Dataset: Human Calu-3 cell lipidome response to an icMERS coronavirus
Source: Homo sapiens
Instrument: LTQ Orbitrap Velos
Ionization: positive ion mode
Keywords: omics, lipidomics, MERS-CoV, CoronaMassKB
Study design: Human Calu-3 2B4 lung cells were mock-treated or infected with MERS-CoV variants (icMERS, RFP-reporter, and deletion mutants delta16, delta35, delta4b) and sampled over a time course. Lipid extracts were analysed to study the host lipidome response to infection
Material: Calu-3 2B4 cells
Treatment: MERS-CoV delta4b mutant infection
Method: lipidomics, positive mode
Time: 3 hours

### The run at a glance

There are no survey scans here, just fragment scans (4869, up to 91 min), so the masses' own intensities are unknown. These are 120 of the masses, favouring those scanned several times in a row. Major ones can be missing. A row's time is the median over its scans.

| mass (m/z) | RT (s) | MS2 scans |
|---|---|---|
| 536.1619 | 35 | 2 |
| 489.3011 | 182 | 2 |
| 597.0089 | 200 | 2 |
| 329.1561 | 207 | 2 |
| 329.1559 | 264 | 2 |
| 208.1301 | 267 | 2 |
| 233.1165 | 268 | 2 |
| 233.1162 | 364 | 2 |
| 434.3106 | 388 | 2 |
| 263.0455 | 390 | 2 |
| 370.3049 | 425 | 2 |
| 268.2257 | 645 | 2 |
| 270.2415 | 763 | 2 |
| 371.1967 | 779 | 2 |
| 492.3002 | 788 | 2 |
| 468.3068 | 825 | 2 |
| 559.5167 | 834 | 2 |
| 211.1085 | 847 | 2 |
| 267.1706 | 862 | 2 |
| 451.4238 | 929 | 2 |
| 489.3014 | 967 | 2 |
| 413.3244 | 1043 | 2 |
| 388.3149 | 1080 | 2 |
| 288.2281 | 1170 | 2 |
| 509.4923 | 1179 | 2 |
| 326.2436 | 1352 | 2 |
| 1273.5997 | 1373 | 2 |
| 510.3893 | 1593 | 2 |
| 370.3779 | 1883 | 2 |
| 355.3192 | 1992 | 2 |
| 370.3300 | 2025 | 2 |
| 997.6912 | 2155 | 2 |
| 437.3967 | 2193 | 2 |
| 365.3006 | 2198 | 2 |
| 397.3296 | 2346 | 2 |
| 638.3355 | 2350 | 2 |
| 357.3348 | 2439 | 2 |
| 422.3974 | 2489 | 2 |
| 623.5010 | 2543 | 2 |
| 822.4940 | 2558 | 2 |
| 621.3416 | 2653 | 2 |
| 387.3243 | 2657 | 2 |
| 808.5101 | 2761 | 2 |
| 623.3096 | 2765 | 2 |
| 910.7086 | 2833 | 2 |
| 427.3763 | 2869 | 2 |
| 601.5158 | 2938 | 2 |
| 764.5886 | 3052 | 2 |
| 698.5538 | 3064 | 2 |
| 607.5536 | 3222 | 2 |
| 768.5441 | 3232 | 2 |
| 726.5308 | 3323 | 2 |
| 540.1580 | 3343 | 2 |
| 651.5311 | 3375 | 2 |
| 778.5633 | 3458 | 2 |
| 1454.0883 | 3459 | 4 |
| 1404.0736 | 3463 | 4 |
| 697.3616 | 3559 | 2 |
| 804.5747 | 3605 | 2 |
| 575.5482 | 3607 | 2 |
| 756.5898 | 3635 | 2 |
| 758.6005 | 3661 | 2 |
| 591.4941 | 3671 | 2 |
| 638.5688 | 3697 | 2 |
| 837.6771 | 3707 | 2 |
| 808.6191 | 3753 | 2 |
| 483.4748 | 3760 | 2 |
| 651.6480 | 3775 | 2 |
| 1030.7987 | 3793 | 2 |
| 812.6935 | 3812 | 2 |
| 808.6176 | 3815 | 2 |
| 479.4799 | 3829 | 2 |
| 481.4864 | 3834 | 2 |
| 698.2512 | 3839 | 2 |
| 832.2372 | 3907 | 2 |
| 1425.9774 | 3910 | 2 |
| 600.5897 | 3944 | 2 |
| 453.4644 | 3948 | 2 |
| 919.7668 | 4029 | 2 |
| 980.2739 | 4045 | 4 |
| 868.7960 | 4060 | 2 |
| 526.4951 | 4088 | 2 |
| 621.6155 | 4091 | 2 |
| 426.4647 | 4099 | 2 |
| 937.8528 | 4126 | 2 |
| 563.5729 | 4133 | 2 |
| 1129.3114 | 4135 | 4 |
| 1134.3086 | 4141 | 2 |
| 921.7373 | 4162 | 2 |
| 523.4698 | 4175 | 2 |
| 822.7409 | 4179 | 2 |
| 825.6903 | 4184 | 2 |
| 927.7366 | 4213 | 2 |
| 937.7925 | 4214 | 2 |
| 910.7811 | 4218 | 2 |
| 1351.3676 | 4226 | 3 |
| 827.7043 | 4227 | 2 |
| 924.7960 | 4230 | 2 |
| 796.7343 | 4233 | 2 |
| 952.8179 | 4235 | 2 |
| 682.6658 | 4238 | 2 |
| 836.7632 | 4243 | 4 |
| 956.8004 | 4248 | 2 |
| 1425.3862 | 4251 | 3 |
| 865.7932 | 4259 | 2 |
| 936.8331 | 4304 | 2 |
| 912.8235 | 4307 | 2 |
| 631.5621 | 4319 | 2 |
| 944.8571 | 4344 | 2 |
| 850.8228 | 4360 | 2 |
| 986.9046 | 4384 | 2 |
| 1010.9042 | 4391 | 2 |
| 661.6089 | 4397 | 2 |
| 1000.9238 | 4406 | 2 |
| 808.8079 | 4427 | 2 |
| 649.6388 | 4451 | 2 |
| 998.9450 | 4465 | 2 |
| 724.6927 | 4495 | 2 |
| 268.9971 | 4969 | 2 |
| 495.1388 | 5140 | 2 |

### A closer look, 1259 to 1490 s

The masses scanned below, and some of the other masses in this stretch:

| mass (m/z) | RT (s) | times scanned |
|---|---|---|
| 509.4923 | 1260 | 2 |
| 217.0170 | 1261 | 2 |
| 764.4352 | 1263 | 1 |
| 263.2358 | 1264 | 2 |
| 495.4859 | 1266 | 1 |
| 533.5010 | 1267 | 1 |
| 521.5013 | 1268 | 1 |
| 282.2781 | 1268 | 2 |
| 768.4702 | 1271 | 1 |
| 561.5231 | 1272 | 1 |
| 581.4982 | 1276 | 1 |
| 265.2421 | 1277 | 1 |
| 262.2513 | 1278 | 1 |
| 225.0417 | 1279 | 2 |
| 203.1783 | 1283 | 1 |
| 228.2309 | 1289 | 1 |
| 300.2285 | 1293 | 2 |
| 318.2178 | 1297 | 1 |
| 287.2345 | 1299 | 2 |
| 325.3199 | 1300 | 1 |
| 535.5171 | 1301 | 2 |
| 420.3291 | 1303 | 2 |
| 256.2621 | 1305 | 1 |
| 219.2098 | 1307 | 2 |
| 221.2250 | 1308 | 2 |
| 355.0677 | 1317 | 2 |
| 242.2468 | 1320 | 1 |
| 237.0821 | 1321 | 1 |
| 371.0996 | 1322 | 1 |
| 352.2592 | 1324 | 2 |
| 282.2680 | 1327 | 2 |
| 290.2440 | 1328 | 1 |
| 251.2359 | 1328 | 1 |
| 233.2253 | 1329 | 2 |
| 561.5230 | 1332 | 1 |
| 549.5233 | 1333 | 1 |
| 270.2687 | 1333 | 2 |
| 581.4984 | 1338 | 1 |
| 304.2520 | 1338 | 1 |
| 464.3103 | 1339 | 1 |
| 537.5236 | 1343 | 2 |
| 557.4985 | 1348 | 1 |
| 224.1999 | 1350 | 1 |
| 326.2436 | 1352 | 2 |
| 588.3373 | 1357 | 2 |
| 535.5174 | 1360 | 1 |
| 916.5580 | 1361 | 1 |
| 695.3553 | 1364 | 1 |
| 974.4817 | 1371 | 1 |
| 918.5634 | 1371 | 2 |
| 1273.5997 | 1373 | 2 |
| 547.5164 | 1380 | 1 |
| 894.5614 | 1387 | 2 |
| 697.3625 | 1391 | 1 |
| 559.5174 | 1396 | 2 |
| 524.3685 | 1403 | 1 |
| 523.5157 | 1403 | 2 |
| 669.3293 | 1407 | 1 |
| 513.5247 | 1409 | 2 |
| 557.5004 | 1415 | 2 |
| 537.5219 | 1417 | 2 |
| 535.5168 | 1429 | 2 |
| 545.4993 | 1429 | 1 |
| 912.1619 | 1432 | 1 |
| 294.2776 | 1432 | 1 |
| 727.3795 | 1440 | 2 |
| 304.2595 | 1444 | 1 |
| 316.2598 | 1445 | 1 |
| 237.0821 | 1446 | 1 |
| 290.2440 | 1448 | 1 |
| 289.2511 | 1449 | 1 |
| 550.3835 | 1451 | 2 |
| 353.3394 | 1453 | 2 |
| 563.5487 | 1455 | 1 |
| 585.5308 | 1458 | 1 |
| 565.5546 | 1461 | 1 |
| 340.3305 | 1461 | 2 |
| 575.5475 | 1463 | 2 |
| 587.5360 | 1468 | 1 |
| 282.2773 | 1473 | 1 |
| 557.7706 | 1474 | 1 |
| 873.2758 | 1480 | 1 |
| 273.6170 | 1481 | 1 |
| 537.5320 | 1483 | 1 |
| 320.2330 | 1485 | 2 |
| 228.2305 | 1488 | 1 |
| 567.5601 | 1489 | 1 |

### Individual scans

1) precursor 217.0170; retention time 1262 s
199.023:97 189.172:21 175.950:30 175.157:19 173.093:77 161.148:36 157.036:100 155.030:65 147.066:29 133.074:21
No confident match or formula.

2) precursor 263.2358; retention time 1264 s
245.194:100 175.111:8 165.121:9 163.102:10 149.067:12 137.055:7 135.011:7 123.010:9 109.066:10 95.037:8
Ion formula C18H31O+; adduct and structure open. A better scan would help confirm this. Some main peaks are unassigned, so the spectrum may be mixed.

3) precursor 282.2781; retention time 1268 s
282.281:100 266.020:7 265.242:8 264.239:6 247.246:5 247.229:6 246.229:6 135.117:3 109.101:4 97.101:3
C18H36NO+; most likely C18H35NO as [M+H]+. No structure assigned.

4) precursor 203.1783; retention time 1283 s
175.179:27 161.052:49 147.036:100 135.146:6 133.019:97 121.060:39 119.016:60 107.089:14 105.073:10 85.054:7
Ion formula C15H23+; adduct and structure open. A better scan would help confirm this. Some main peaks are unassigned, so the spectrum may be mixed.

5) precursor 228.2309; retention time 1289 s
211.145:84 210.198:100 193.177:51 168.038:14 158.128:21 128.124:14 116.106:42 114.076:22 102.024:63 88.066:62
Ion formula probably C14H30NO+. Some main peaks are unassigned, so the spectrum may be mixed.

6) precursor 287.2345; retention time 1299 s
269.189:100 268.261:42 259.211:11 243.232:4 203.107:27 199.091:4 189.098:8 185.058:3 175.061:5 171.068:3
Ion formula C20H31O+; adduct and structure open. A better scan would help confirm this. Some main peaks are unassigned, so the spectrum may be mixed.

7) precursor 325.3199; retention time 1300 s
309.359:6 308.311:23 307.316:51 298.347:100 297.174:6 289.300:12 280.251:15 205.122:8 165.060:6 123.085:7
Ion formula C20H41N2O+; adduct and structure open. A better scan would help confirm this. Some main peaks are unassigned, so the spectrum may be mixed.

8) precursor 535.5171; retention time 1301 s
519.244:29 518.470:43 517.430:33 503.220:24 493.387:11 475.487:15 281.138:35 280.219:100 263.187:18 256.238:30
Ion formula probably C34H67N2O2+. This ion alone may not settle the call.

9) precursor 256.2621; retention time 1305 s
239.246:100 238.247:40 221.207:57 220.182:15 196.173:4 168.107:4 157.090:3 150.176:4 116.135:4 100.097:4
Ion formula probably C16H34NO+. Some main peaks are unassigned, so the spectrum may be mixed.

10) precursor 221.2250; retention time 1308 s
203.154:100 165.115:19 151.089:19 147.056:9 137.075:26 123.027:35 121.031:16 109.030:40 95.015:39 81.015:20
Ion formula C16H29+; adduct and structure open. A better scan would help confirm this. Some main peaks are unassigned, so the spectrum may be mixed.

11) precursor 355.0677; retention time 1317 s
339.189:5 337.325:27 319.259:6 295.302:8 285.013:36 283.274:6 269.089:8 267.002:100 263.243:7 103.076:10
Likely siloxane background ion. A better scan would help confirm this. (p = 0.93)

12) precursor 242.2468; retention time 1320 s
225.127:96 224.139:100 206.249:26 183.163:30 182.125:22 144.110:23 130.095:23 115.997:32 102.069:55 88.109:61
Ion formula probably C15H32NO+. Some main peaks are unassigned, so the spectrum may be mixed.

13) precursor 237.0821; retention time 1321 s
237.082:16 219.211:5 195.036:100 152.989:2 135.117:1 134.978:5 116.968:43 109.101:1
Likely inorganic or metal-containing ion. (p = 0.93)

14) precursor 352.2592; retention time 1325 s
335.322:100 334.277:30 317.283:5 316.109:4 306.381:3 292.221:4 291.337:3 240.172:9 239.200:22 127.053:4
Ion formula C22H35NNaO+; adduct and structure open. This ion alone may not settle the call. Some main peaks are unassigned, so the spectrum may be mixed.

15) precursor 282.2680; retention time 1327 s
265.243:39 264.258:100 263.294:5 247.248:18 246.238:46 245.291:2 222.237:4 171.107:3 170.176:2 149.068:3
Mass differences fit NH3 to 265.243, H2O to 264.258.

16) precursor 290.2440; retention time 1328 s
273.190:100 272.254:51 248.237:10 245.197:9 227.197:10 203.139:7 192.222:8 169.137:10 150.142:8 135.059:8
Ion formula probably C17H33NNaO+. This ion alone may not settle the call.

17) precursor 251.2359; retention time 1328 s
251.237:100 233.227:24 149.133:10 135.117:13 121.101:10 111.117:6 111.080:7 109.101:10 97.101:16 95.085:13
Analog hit: Lactobacillic acid | CCCCCCC1CC1CCCCCCCCCC(=O)O | [M+H-H2O]+ | delta -28.0313 | -C2H4. That gives C17H31O+.
Fragment ions: 251.237 = C17H31O+ precursor; 233.227 = C17H29+; 149.133 = C11H17+; 135.117 = C10H15+; 121.101 = C9H13+; 111.117 = C8H15+; 111.080 = C7H11O+; 109.101 = C8H13+; 97.101 = C7H13+; 95.085 = C7H11+

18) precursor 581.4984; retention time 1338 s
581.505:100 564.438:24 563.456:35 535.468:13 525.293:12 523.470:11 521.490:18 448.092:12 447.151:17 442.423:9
Ion formula probably C36H66N2NaO2+. This ion alone may not settle the call.

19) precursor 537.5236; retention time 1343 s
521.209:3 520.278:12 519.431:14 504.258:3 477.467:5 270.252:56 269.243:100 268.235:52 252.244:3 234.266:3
Ion formula probably C34H67N2O2+. The selected precursor is its M+2 isotope peak.

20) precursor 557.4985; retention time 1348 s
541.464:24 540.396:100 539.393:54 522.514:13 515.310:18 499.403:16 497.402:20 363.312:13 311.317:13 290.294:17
Ion formula probably C34H66N2NaO2+. This ion alone may not settle the call. Some main peaks are unassigned, so the spectrum may be mixed.

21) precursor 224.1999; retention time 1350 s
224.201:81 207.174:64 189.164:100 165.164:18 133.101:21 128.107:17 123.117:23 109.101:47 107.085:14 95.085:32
Tentatively the lipid FA 14:2 amide (C14H25NO, [M+H]+). (p = 0.75).
Fragment ions: 224.201 = C14H26NO+ precursor; 207.174 = C14H23O+; 189.164 = C14H21+; 165.164 = C12H21+; 128.107 = C7H14NO+; 123.117 = C9H15+; 109.101 = C8H13+; 107.085 = C8H11+; 95.085 = C7H11+

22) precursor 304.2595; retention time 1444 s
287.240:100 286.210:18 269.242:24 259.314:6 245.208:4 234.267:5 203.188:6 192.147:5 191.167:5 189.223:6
Ion formula C18H35NNaO+; adduct and structure open. This ion alone may not settle the call. Some main peaks are unassigned, so the spectrum may be mixed.

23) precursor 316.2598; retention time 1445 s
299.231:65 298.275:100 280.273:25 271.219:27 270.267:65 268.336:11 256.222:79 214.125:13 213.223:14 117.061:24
Ion formula C19H35NNaO+; adduct and structure open. This ion alone may not settle the call. Some main peaks are unassigned, so the spectrum may be mixed.

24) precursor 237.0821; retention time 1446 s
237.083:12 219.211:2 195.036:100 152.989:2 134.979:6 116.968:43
Likely inorganic or metal-containing ion. (p = 0.93)

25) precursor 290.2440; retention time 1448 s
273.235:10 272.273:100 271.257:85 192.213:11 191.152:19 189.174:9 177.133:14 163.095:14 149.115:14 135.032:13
Ion formula probably C17H33NNaO+. This ion alone may not settle the call. Some main peaks are unassigned, so the spectrum may be mixed.

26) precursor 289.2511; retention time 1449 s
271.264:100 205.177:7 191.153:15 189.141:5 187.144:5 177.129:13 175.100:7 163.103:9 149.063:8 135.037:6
Ion formula C20H33O+; adduct and structure open. A better scan would help confirm this. Some main peaks are unassigned, so the spectrum may be mixed.

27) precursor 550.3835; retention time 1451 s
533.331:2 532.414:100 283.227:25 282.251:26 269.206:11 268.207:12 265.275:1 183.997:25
Ion formula probably C28H57NO7P+. A better scan would help confirm this. Some main peaks are unassigned, so the spectrum may be mixed.

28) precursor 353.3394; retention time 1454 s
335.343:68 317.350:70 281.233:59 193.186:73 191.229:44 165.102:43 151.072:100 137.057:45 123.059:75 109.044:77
Ion formula C23H45O2+; adduct and structure open. A better scan would help confirm this. Some main peaks are unassigned, so the spectrum may be mixed.

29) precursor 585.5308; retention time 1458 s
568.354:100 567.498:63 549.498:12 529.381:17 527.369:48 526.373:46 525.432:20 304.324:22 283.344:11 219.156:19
Ion formula probably C36H70N2NaO2+. This ion alone may not settle the call. Some main peaks are unassigned, so the spectrum may be mixed.

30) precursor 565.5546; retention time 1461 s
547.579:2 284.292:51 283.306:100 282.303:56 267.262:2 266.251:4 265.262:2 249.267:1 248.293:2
Ion formula probably C36H71N2O2+. The selected precursor is its M+2 isotope peak.

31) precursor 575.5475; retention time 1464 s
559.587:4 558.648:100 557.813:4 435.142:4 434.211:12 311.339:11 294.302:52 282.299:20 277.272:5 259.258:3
Ion formula C37H71N2O2+; adduct and structure open. A better scan would help confirm this. Some main peaks are unassigned, so the spectrum may be mixed.

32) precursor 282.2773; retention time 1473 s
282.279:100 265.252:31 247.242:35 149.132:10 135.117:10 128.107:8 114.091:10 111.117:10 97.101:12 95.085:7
Tentatively the lipid FA 18:1 amide (C18H35NO, [M+H]+). (p = 0.61).
Fragment ions: 282.279 = C18H36NO+ precursor; 265.252 = C18H33O+; 247.242 = C18H31+; 149.132 = C11H17+; 135.117 = C10H15+; 128.107 = C7H14NO+; 114.091 = C6H12NO+; 111.117 = C8H15+; 97.101 = C7H13+; 95.085 = C7H11+

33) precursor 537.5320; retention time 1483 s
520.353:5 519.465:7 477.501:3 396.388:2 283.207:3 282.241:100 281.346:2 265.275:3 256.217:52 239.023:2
Ion formula probably C34H69N2O2+. A better scan would help confirm this.

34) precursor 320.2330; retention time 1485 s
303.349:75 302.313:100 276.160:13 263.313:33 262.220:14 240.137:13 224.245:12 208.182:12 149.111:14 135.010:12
No annotation.

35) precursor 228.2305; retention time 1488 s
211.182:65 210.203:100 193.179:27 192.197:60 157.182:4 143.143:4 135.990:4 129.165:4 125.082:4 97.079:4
Ion formula probably C14H30NO+. A better scan would help confirm this. Some main peaks are unassigned, so the spectrum may be mixed.

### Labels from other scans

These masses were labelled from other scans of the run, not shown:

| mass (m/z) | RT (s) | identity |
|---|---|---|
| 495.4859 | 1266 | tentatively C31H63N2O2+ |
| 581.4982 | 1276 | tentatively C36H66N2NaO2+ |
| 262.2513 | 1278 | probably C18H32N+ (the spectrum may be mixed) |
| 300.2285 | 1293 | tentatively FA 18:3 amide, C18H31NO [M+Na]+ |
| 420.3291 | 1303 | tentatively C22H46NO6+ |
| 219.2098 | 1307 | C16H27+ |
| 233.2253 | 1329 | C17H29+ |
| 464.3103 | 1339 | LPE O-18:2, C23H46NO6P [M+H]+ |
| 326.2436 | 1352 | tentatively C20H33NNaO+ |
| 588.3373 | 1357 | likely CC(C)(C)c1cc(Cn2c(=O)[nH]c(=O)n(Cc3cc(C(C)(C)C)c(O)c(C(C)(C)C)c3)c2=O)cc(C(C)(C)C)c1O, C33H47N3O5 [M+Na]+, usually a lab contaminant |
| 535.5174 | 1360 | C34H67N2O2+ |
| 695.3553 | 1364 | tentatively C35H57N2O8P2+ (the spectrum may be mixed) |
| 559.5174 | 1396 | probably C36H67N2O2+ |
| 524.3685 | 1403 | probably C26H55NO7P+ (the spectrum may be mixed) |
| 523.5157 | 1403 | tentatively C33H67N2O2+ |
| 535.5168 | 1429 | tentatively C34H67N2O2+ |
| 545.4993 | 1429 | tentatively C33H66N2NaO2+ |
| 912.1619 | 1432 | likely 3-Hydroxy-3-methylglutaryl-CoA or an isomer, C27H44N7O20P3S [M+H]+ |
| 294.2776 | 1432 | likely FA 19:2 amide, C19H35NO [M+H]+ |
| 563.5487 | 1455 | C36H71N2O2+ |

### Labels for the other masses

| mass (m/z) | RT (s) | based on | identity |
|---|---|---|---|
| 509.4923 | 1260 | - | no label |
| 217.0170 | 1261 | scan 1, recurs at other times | no label (perhaps background, or a peak's tail) |
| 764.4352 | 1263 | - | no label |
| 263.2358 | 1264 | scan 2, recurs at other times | probably C18H31O+ (the spectrum may be mixed) (perhaps background, or a peak's tail) |
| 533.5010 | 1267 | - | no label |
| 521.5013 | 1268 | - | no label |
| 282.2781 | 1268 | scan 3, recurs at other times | probably C18H35NO [M+H]+ (perhaps background, or a peak's tail) |
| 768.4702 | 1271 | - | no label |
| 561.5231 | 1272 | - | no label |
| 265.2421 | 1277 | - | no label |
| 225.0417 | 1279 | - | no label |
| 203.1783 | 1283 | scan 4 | probably C15H23+ (the spectrum may be mixed) |
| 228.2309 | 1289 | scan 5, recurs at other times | tentatively C14H30NO+ (the spectrum may be mixed) (perhaps background, or a peak's tail) |
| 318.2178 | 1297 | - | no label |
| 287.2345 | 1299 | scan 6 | probably C20H31O+ (the spectrum may be mixed) |
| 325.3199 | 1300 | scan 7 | probably C20H41N2O+ (the spectrum may be mixed) |
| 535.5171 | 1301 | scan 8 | tentatively C34H67N2O2+ |
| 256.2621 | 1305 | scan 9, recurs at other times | tentatively C16H34NO+ (the spectrum may be mixed) (perhaps background, or a peak's tail) |
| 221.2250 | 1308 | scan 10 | probably C16H29+ (the spectrum may be mixed) |
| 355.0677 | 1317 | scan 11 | probably a siloxane background ion |
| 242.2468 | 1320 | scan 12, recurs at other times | tentatively C15H32NO+ (the spectrum may be mixed) (perhaps background, or a peak's tail) |
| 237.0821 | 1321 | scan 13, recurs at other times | probably an inorganic or metal-containing ion (perhaps background, or a peak's tail) |
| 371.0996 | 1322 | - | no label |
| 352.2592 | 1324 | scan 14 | probably C22H35NNaO+ (the spectrum may be mixed) |
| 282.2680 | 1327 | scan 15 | no label |
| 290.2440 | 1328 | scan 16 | tentatively C17H33NNaO+ |
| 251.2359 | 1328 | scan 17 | C17H31O+ |
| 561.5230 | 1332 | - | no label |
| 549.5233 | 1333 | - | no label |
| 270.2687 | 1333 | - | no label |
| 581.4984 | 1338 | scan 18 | tentatively C36H66N2NaO2+ |
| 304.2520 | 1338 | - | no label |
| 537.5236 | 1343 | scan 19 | perhaps an isotope peak of C34H67N2O2+ |
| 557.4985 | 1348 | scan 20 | tentatively C34H66N2NaO2+ (the spectrum may be mixed) |
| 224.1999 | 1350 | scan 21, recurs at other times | tentatively FA 14:2 amide, C14H25NO [M+H]+ (perhaps background, or a peak's tail) |
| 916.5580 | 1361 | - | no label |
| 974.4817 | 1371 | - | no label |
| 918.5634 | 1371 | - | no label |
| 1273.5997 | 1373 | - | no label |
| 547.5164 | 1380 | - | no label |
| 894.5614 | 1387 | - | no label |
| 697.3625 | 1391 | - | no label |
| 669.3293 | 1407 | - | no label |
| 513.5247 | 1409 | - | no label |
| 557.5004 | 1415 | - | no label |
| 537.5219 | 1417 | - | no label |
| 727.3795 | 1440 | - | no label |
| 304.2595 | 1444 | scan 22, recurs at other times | probably C18H35NNaO+ (the spectrum may be mixed) (perhaps background, or a peak's tail) |
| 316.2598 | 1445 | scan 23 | probably C19H35NNaO+ (the spectrum may be mixed) |
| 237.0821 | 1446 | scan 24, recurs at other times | probably an inorganic or metal-containing ion (perhaps background, or a peak's tail) |
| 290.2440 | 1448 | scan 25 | tentatively C17H33NNaO+ (the spectrum may be mixed) |
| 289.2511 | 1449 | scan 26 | probably C20H33O+ (the spectrum may be mixed) |
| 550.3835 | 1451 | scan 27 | tentatively C28H57NO7P+ (the spectrum may be mixed) |
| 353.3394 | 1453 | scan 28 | probably C23H45O2+ (the spectrum may be mixed) |
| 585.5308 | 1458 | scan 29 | tentatively C36H70N2NaO2+ (the spectrum may be mixed) |
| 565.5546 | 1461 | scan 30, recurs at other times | perhaps an isotope peak of C36H71N2O2+ (perhaps background, or a peak's tail) |
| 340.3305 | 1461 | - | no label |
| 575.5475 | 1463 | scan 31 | probably C37H71N2O2+ (the spectrum may be mixed) |
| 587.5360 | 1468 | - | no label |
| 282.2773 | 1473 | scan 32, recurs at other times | tentatively FA 18:1 amide, C18H35NO [M+H]+, usually a lab contaminant (perhaps background, or a peak's tail) |
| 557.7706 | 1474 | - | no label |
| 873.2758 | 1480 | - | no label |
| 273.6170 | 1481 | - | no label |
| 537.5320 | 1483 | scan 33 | tentatively C34H69N2O2+ |
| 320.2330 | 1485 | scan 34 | no label |
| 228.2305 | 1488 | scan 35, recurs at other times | tentatively C14H30NO+ (the spectrum may be mixed) (perhaps background, or a peak's tail) |
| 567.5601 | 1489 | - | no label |